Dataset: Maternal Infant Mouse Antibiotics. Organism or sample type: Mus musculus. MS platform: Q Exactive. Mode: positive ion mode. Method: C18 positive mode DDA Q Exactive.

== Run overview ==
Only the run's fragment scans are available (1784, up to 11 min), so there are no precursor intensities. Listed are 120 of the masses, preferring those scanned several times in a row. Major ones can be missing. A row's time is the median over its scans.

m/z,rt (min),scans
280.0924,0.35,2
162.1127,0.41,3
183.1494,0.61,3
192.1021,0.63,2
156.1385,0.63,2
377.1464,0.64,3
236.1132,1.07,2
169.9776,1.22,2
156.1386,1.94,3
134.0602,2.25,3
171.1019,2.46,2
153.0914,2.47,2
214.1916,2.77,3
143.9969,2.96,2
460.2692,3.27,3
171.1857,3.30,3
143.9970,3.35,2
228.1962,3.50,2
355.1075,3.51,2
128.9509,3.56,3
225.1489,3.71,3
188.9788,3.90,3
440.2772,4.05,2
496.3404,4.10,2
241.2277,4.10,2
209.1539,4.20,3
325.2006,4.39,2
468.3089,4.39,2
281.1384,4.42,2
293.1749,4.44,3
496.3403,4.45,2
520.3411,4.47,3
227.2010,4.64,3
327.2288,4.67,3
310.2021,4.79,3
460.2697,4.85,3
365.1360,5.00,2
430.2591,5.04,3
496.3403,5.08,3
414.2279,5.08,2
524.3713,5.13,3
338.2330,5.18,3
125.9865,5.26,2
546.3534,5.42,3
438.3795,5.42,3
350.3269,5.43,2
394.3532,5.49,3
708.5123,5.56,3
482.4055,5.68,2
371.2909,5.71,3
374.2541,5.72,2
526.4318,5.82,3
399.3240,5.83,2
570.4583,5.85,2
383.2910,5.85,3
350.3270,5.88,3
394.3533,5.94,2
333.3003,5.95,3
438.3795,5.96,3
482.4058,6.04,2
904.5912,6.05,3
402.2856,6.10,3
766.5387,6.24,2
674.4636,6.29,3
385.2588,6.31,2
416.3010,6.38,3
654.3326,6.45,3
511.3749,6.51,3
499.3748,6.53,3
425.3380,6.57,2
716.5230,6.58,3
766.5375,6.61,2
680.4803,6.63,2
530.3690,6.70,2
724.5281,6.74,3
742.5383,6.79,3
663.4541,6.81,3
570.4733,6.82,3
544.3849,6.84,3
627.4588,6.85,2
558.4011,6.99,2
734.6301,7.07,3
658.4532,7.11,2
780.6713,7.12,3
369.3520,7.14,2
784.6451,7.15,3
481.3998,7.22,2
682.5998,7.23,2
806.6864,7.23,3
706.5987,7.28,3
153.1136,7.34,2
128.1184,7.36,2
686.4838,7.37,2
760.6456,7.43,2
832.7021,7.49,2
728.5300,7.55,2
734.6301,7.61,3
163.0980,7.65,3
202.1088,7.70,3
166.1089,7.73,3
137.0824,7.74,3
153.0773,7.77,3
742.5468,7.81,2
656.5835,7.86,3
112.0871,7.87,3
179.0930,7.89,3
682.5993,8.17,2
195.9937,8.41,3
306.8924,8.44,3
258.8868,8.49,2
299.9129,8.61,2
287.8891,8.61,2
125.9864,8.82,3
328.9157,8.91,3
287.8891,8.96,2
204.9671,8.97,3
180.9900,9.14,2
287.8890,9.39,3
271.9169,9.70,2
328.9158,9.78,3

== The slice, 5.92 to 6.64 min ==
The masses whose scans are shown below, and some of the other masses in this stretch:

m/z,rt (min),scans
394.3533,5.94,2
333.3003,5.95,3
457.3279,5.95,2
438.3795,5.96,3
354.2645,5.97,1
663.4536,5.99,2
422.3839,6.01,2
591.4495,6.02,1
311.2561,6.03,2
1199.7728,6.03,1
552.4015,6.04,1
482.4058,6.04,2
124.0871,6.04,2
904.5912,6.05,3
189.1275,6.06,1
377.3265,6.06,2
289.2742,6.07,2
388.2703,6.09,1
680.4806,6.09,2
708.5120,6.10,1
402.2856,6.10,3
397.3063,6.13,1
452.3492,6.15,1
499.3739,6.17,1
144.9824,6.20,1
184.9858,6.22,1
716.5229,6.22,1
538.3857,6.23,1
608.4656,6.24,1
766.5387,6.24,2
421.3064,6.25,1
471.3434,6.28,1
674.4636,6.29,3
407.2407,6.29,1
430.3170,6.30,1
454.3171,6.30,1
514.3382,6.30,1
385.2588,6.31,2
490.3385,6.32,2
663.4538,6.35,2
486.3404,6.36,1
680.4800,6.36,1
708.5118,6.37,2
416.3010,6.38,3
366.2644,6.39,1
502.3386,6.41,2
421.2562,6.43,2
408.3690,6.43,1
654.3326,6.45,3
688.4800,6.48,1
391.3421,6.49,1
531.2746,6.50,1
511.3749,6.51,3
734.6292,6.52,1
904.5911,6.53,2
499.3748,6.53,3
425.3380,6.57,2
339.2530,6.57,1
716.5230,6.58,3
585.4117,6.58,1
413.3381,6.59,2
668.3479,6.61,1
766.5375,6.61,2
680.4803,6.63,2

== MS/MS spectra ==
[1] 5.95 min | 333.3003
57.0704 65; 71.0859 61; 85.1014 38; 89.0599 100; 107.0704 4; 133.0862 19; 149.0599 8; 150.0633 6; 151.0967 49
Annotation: Tentatively 2-[2-(2-tridecoxyethoxy)ethoxy]ethanol, CCCCCCCCCCCCCOCCOCCOCCO or a related isomer (C19H40O4, [M+H]+).
Annotated peaks:
57.0704: C4H9+
71.0859: C5H11+
85.1014: C6H13+
107.0704: C4H11O3+
151.0967: C6H15O4+ loss of C13H26

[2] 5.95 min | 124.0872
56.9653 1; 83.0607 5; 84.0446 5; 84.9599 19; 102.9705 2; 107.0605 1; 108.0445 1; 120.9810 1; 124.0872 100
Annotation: Best ion formula, uncertain: C6H10N3+. May be an in-source fragment.

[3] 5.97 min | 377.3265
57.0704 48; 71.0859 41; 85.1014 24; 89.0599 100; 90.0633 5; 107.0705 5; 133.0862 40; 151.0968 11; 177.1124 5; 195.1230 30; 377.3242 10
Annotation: Tentatively 2-[2-[2-(2-tridecoxyethoxy)ethoxy]ethoxy]ethanol, CCCCCCCCCCCCCOCCOCCOCCOCCO or a related isomer (C21H44O5, [M+H]+). Class: Organooxygen compounds.
Annotated peaks:
57.0704: C4H9+
71.0859: C5H11+
85.1014: C6H13+
107.0705: C4H11O3+
151.0968: C6H15O4+
195.1230: C8H19O5+ loss of C13H26
377.3242: C21H45O5+ precursor

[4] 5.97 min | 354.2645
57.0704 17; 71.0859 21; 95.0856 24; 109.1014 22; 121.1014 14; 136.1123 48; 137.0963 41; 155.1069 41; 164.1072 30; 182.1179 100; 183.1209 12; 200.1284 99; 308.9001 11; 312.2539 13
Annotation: Likely formula C20H35NO4 ([M+H]+, ion C20H36NO4+).
Annotated peaks:
57.0704: C4H9+
71.0859: C5H11+
95.0856: C7H11+
109.1014: C8H13+
121.1014: C9H13+
136.1123: C9H14N+
137.0963: C9H13O+
155.1069: C9H15O2+ loss of C11H21NO2
164.1072: C10H14NO+ loss of C10H22O3
182.1179: C10H16NO2+ loss of C10H20O2
200.1284: C10H18NO3+ loss of C10H18O
312.2539: C18H34NO3+ loss of C2H2O

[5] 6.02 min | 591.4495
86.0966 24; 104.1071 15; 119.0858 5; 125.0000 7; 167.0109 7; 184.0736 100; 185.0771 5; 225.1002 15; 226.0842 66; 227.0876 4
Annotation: Likely formula C31H63N2O6P ([M+H]+, ion C31H64N2O6P+).
Annotated peaks:
86.0966: C5H12N+
104.1071: C5H14NO+
119.0858: C9H11+
125.0000: C2H6O4P+
167.0109: C4H8O5P+
184.0736: C5H15NO4P+
225.1002: C7H18N2O4P+
226.0842: C7H17NO5P+

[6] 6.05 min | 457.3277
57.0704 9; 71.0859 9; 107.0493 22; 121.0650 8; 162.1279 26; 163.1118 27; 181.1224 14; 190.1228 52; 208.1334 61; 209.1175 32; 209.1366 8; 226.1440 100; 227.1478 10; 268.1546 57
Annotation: Best ion formula, uncertain: C24H45N2O6+. This ion alone may not settle the call.
Annotated peaks:
57.0704: C4H9+
71.0859: C5H11+
107.0493: C7H7O+
121.0650: C8H9O+
162.1279: C11H16N+
163.1118: C11H15O+
181.1224: C11H17O2+
190.1228: C12H16NO+
208.1334: C12H18NO2+
209.1175: C12H17O3+
226.1440: C12H20NO3+
268.1546: C14H22NO4+ loss of C10H23NO2

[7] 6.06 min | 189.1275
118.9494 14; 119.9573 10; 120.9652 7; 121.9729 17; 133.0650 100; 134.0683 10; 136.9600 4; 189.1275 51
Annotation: Best ion formula, uncertain: C13H17O+.
Annotated peaks:
133.0650: C9H9O+ loss of C4H8
189.1275: C13H17O+ precursor

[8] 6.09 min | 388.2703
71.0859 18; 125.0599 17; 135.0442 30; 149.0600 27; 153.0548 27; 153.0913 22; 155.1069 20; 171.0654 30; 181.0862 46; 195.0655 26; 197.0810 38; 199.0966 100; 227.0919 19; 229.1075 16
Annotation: Candidate ion formulas, none certain: C20H38NO6+, score 0.73. If C20H38NO6+: peaks explained: 229.1075 C11H17O5+, 199.0966 C10H15O4+, 197.0810 C10H13O4+, 195.0655 C10H11O4+, 181.0862 C10H13O3+, 171.0654 C8H11O4+, 155.1069 C9H15O2+, 153.0913 C9H13O2+, 153.0548 C8H9O3+, 149.0600 C9H9O2+, 135.0442 C8H7O2+, 125.0599 C7H9O2+, 71.0859 C5H11+.

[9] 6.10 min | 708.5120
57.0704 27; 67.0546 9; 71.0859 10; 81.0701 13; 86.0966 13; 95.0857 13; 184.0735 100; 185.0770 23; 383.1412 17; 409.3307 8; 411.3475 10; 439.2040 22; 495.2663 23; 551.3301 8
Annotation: Fragments with one fitting formula: 95.0857 C7H11+, 86.0966 C5H12N+, 81.0701 C6H9+, 71.0859 C5H11+, 67.0546 C5H7+, 57.0704 C4H9+.

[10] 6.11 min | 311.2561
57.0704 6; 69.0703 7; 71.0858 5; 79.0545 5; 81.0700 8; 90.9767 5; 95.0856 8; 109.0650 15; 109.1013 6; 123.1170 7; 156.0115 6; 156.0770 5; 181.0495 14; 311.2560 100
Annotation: Composition C17H36NaO3+; not identified further. This ion alone may not settle the call.

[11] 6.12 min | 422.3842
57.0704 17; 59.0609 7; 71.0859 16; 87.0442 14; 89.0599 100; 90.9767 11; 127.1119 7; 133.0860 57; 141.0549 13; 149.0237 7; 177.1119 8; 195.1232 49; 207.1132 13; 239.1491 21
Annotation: Best ion formula, uncertain: C23H52NO5+.
Annotated peaks:
57.0704: C4H9+
71.0859: C5H11+
87.0442: C4H7O2+
127.1119: C8H15O+
195.1232: C8H19O5+

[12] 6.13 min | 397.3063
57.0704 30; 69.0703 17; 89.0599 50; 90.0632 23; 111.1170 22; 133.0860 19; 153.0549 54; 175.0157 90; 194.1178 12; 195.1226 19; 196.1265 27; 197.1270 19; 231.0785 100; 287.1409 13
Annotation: Best ion formula, uncertain: C22H41N2O4+. The call may need more than this one scan.

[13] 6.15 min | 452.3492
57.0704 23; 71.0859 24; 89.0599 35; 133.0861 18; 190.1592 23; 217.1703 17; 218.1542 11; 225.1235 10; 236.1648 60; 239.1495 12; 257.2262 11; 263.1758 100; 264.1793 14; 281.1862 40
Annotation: Fragments with one fitting formula: 133.0861 C6H13O3+, 89.0599 C4H9O2+, 71.0859 C5H11+, 57.0704 C4H9+. Possible markers: 133.0861 (polyethylene glycol unit), 89.0599 (polyethylene glycol unit).

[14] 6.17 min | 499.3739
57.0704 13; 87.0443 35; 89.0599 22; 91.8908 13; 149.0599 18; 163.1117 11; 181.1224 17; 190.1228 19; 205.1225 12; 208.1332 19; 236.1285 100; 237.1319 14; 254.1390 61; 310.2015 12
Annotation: Candidate ion formulas, none certain: C27H51N2O6+, score 0.31. Fragments with one fitting formula: 163.1117 C11H15O+, 89.0599 C4H9O2+, 87.0443 C4H7O2+, 57.0704 C4H9+. Possible markers: 89.0599 (polyethylene glycol unit).

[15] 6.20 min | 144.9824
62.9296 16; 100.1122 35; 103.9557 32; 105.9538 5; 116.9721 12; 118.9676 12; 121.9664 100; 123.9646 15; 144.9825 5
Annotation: Likely inorganic or metal-containing ion.

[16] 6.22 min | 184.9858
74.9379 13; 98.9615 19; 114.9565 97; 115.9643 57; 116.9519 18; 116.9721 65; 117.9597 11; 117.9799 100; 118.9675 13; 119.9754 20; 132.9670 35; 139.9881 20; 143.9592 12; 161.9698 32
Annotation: Likely inorganic or metal-containing ion.

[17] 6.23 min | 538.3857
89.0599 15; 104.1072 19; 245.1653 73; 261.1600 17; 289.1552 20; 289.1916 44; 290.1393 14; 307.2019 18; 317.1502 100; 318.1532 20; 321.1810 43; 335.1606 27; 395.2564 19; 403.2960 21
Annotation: Candidate ion formulas, none certain: C29H52N3O6+, score 0.14. Fragments with one fitting formula: 104.1072 C5H14NO+, 89.0599 C4H9O2+. Possible markers: 104.1072 (choline), 89.0599 (polyethylene glycol unit).

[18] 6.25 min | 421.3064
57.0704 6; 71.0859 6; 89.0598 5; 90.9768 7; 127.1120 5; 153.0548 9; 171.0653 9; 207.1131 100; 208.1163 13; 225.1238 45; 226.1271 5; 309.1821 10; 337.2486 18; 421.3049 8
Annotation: Candidate ion formulas, none certain: C24H41N2O4+, score 0.75. If right, neutral C24H40N2O4, [M+H]+. If C24H41N2O4+: fragment formulas: 337.2486 C19H33N2O3+, 309.1821 C16H25N2O4+, 225.1238 C11H17N2O3+, 207.1131 C11H15N2O2+, 171.0653 C8H11O4+, 153.0548 C8H9O3+, 127.1120 C8H15O+, 71.0859 C5H11+, 57.0704 C4H9+.

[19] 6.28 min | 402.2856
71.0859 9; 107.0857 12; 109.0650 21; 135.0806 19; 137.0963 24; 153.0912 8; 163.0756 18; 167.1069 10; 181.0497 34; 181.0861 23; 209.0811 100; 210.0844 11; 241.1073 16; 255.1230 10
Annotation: Best ion formula, uncertain: C21H40NO6+.
Annotated peaks:
71.0859: C5H11+
107.0857: C8H11+
109.0650: C7H9O+
135.0806: C9H11O+
137.0963: C9H13O+
153.0912: C9H13O2+
163.0756: C10H11O2+
167.1069: C10H15O2+
181.0497: C9H9O4+
181.0861: C10H13O3+
209.0811: C11H13O4+

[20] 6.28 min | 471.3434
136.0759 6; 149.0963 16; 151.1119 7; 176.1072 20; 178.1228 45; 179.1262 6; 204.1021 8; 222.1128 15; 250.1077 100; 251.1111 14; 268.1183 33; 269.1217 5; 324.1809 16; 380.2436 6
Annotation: Best ion formula, uncertain: C28H48NaO4+. This scan alone may not settle the call. Much of the strong signal is not assigned to this ion.

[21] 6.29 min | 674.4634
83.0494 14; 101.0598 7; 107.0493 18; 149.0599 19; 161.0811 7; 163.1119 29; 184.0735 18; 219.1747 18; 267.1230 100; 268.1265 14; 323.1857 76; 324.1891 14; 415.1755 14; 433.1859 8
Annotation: Likely CC(C)(C)c1cc(CCC(=O)OCC(CO)(CO)COC(=O)CCc2cc(C(C)(C)C)c(O)c(C(C)(C)C)c2)cc(C(C)(C)C)c1O (C39H60O8, [M+NH4]+). Class: Benzene and substituted derivatives.
Ranked candidates for C39H60O8 [M+NH4]+:
CC(C)(C)c1cc(CCC(=O)OCC(CO)(CO)COC(=O)CCc2cc(C(C)(C)C)c(O)c(C(C)(C)C)c2)cc(C(C)(C)C)c1O 75%
not listed 25%
Annotated peaks:
83.0494: C5H7O+
101.0598: C5H9O2+
107.0493: C7H7O+ hydroxybenzyl
149.0599: C9H9O2+
161.0811: C7H13O4+
163.1119: C11H15O+
219.1747: C15H23O+ (*Cc1cc(C(C)(C)C)c(O)c(C(C)(C)C)c1)
267.1230: C14H19O5+
323.1857: C18H27O5+
433.1859: C23H29O8+

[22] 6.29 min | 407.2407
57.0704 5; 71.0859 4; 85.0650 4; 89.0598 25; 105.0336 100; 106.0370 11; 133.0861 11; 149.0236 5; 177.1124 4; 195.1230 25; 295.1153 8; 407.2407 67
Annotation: Best ion formula, uncertain: C21H36NaO6+. This ion alone may not settle the call.
Annotated peaks:
57.0704: C4H9+
71.0859: C5H11+
85.0650: C5H9O+
105.0336: C7H5O+
149.0236: C8H5O3+
195.1230: C8H19O5+
295.1153: C13H20NaO6+ loss of C8H16
407.2407: C21H36NaO6+ precursor

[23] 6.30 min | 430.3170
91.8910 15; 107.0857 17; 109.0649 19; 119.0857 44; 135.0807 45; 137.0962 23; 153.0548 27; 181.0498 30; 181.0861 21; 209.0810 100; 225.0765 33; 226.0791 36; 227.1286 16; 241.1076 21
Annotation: Best ion formula, uncertain: C23H44NO6+. This scan alone may not settle the call.
Annotated peaks:
107.0857: C8H11+
109.0649: C7H9O+
119.0857: C9H11+
135.0807: C9H11O+
137.0962: C9H13O+
153.0548: C8H9O3+
181.0498: C9H9O4+
181.0861: C10H13O3+
209.0810: C11H13O4+
225.0765: C11H13O5+
227.1286: C12H19O4+

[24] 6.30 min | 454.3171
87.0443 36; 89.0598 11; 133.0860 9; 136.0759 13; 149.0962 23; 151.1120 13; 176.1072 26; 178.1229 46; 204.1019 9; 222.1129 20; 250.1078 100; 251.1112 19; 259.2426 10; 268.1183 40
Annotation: Best ion formula, uncertain: C25H44NO6+. This ion alone may not settle the call.
Annotated peaks:
87.0443: C4H7O2+
136.0759: C8H10NO+
149.0962: C10H13O+
151.1120: C10H15O+
176.1072: C11H14NO+
178.1229: C11H16NO+
204.1019: C12H14NO2+
222.1129: C12H16NO3+
259.2426: C19H31+ loss of C6H13NO6
268.1183: C13H18NO5+ loss of C12H26O

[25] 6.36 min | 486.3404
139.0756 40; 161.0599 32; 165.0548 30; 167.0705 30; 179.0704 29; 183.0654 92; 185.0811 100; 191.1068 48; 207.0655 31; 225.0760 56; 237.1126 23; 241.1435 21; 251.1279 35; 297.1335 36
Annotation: Candidate ion formulas, none certain: C24H49NNaO7+, score 0.14. Fragments with one fitting formula: 139.0756 C8H11O2+.

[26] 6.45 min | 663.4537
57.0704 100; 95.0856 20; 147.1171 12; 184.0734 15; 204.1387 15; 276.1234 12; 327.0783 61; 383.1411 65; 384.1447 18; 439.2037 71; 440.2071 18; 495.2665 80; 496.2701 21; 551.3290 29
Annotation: Tentatively Tris(2,4-di-tert-butylphenyl)phosphate, CC(C)(C)c1ccc(OP(=O)(Oc2ccc(C(C)(C)C)cc2C(C)(C)C)Oc2ccc(C(C)(C)C)cc2C(C)(C)C)c(C(C)(C)C)c1 or a related isomer (C42H63O4P, [M+H]+).
Ranked candidates for C42H63O4P [M+H]+:
Tris(2,4-di-tert-butylphenyl)phosphate, CC(C)(C)c1ccc(OP(=O)(Oc2ccc(C(C)(C)C)cc2C(C)(C)C)Oc2ccc(C(C)(C)C)cc2C(C)(C)C)c(C(C)(C)C)c1 16%
tris(3,5-ditert-butylphenyl) phosphate, CC(C)(C)c1cc(OP(=O)(Oc2cc(C(C)(C)C)cc(C(C)(C)C)c2)Oc2cc(C(C)(C)C)cc(C(C)(C)C)c2)cc(C(C)(C)C)c1 4%
not listed 80%
Annotated peaks:
57.0704: C4H9+
95.0856: C7H11+
147.1171: C11H15+
327.0783: C18H16O4P+
383.1411: C22H24O4P+
439.2037: C26H32O4P+
495.2665: C30H40O4P+ loss of C12H24
551.3290: C34H48O4P+ loss of C8H16

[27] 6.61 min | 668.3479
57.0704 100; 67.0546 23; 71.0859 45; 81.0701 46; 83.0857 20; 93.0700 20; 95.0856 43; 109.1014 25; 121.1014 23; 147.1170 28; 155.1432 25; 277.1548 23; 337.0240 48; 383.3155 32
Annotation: Fragments with one fitting formula: 155.1432 C10H19O+, 147.1170 C11H15+, 121.1014 C9H13+, 109.1014 C8H13+, 95.0856 C7H11+, 93.0700 C7H9+, 83.0857 C6H11+, 81.0701 C6H9+, 71.0859 C5H11+, 67.0546 C5H7+, 57.0704 C4H9+.

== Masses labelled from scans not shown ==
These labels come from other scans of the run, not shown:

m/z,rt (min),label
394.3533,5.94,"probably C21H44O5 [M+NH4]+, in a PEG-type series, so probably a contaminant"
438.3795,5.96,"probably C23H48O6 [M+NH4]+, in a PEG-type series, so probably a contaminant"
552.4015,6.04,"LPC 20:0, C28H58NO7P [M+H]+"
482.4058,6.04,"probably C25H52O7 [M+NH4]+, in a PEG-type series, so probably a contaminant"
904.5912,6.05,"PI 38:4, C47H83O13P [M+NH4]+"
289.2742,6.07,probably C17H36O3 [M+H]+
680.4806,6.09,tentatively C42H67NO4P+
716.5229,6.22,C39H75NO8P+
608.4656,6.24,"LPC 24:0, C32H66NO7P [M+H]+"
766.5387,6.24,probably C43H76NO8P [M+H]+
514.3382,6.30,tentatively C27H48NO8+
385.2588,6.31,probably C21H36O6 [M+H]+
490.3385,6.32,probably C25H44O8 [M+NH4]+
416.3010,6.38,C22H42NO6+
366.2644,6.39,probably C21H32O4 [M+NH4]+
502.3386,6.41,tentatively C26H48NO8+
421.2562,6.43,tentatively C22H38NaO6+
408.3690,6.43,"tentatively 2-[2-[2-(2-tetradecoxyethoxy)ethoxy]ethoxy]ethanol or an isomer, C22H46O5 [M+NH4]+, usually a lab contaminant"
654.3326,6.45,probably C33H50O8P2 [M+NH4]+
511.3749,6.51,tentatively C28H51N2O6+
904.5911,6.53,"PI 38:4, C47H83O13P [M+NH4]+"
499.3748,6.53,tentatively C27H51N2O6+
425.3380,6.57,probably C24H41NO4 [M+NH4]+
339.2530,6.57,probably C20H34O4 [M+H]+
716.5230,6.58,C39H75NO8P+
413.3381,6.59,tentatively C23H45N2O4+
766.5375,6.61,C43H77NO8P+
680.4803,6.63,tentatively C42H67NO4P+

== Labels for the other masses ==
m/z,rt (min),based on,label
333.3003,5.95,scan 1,"tentatively 2-[2-(2-tridecoxyethoxy)ethoxy]ethanol or an isomer, C19H40O4 [M+H]+, usually a lab contaminant"
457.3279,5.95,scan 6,tentatively C24H45N2O6+
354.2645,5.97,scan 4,probably C20H35NO4 [M+H]+
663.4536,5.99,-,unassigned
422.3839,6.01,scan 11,tentatively C23H52NO5+
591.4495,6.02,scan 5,probably C31H63N2O6P [M+H]+
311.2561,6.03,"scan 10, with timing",probably [M+Na]+ of the molecule that gives 289.2742 (C17H36O3)
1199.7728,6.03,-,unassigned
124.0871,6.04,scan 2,tentatively C6H10N3+
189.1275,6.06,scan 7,tentatively C13H17O+
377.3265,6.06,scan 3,"tentatively 2-[2-[2-(2-tridecoxyethoxy)ethoxy]ethoxy]ethanol or an isomer, C21H44O5 [M+H]+, usually a lab contaminant"
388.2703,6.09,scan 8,unassigned
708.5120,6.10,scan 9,unassigned
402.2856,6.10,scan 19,tentatively C21H40NO6+
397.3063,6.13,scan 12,tentatively C22H41N2O4+
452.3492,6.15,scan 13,unassigned
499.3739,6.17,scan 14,unassigned
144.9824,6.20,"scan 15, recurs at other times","probably an inorganic or metal-containing ion (perhaps background, or a peak's tail)"
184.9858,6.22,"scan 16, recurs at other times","probably an inorganic or metal-containing ion (perhaps background, or a peak's tail)"
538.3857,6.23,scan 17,unassigned
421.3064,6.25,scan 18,unassigned
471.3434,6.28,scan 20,tentatively C28H48NaO4+ (the spectrum may be mixed)
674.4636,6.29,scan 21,"likely CC(C)(C)c1cc(CCC(=O)OCC(CO)(CO)COC(=O)CCc2cc(C(C)(C)C)c(O)c(C(C)(C)C)c2)cc(C(C)(C)C)c1O, C39H60O8 [M+NH4]+, usually a lab contaminant"
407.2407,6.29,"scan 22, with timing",probably [M+Na]+ of the molecule that gives 385.2588 (C21H36O6)
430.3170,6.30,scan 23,tentatively C23H44NO6+
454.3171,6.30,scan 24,tentatively C25H44NO6+
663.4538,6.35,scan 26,"tentatively Tris(2,4-di-tert-butylphenyl)phosphate or an isomer, C42H63O4P [M+H]+, usually a lab contaminant"
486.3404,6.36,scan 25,unassigned
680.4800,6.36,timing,"probably [M+NH4]+ of the molecule that gives 663.4538 (tentatively Tris(2,4-di-tert-butylphenyl)phosphate or an isomer), usually a lab contaminant"
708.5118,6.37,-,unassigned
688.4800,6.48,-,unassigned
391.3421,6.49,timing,"probably [M+H]+ of the molecule that gives 408.3690 (C22H46O5), usually a lab contaminant"
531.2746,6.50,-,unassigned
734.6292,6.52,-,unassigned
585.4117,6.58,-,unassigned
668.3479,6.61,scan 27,unassigned

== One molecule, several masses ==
- At 6.07 min, 2 masses probably come from one molecule, C17H36O3: 289.2742 [M+H]+ and 311.2561 [M+Na]+.
- At 6.31 min, 2 masses probably come from one molecule, C21H36O6: 385.2588 [M+H]+ and 407.2407 [M+Na]+.
- At 6.35 min, 2 masses probably come from one molecule, tentatively Tris(2,4-di-tert-butylphenyl)phosphate or an isomer (C42H63O4P), usually a lab contaminant: 663.4538 [M+H]+ and 680.4800 [M+NH4]+.
- At 6.43 min, 2 masses probably come from one molecule, tentatively 2-[2-[2-(2-tetradecoxyethoxy)ethoxy]ethoxy]ethanol or an isomer (C22H46O5), usually a lab contaminant: 408.3690 [M+NH4]+ and 391.3421 [M+H]+.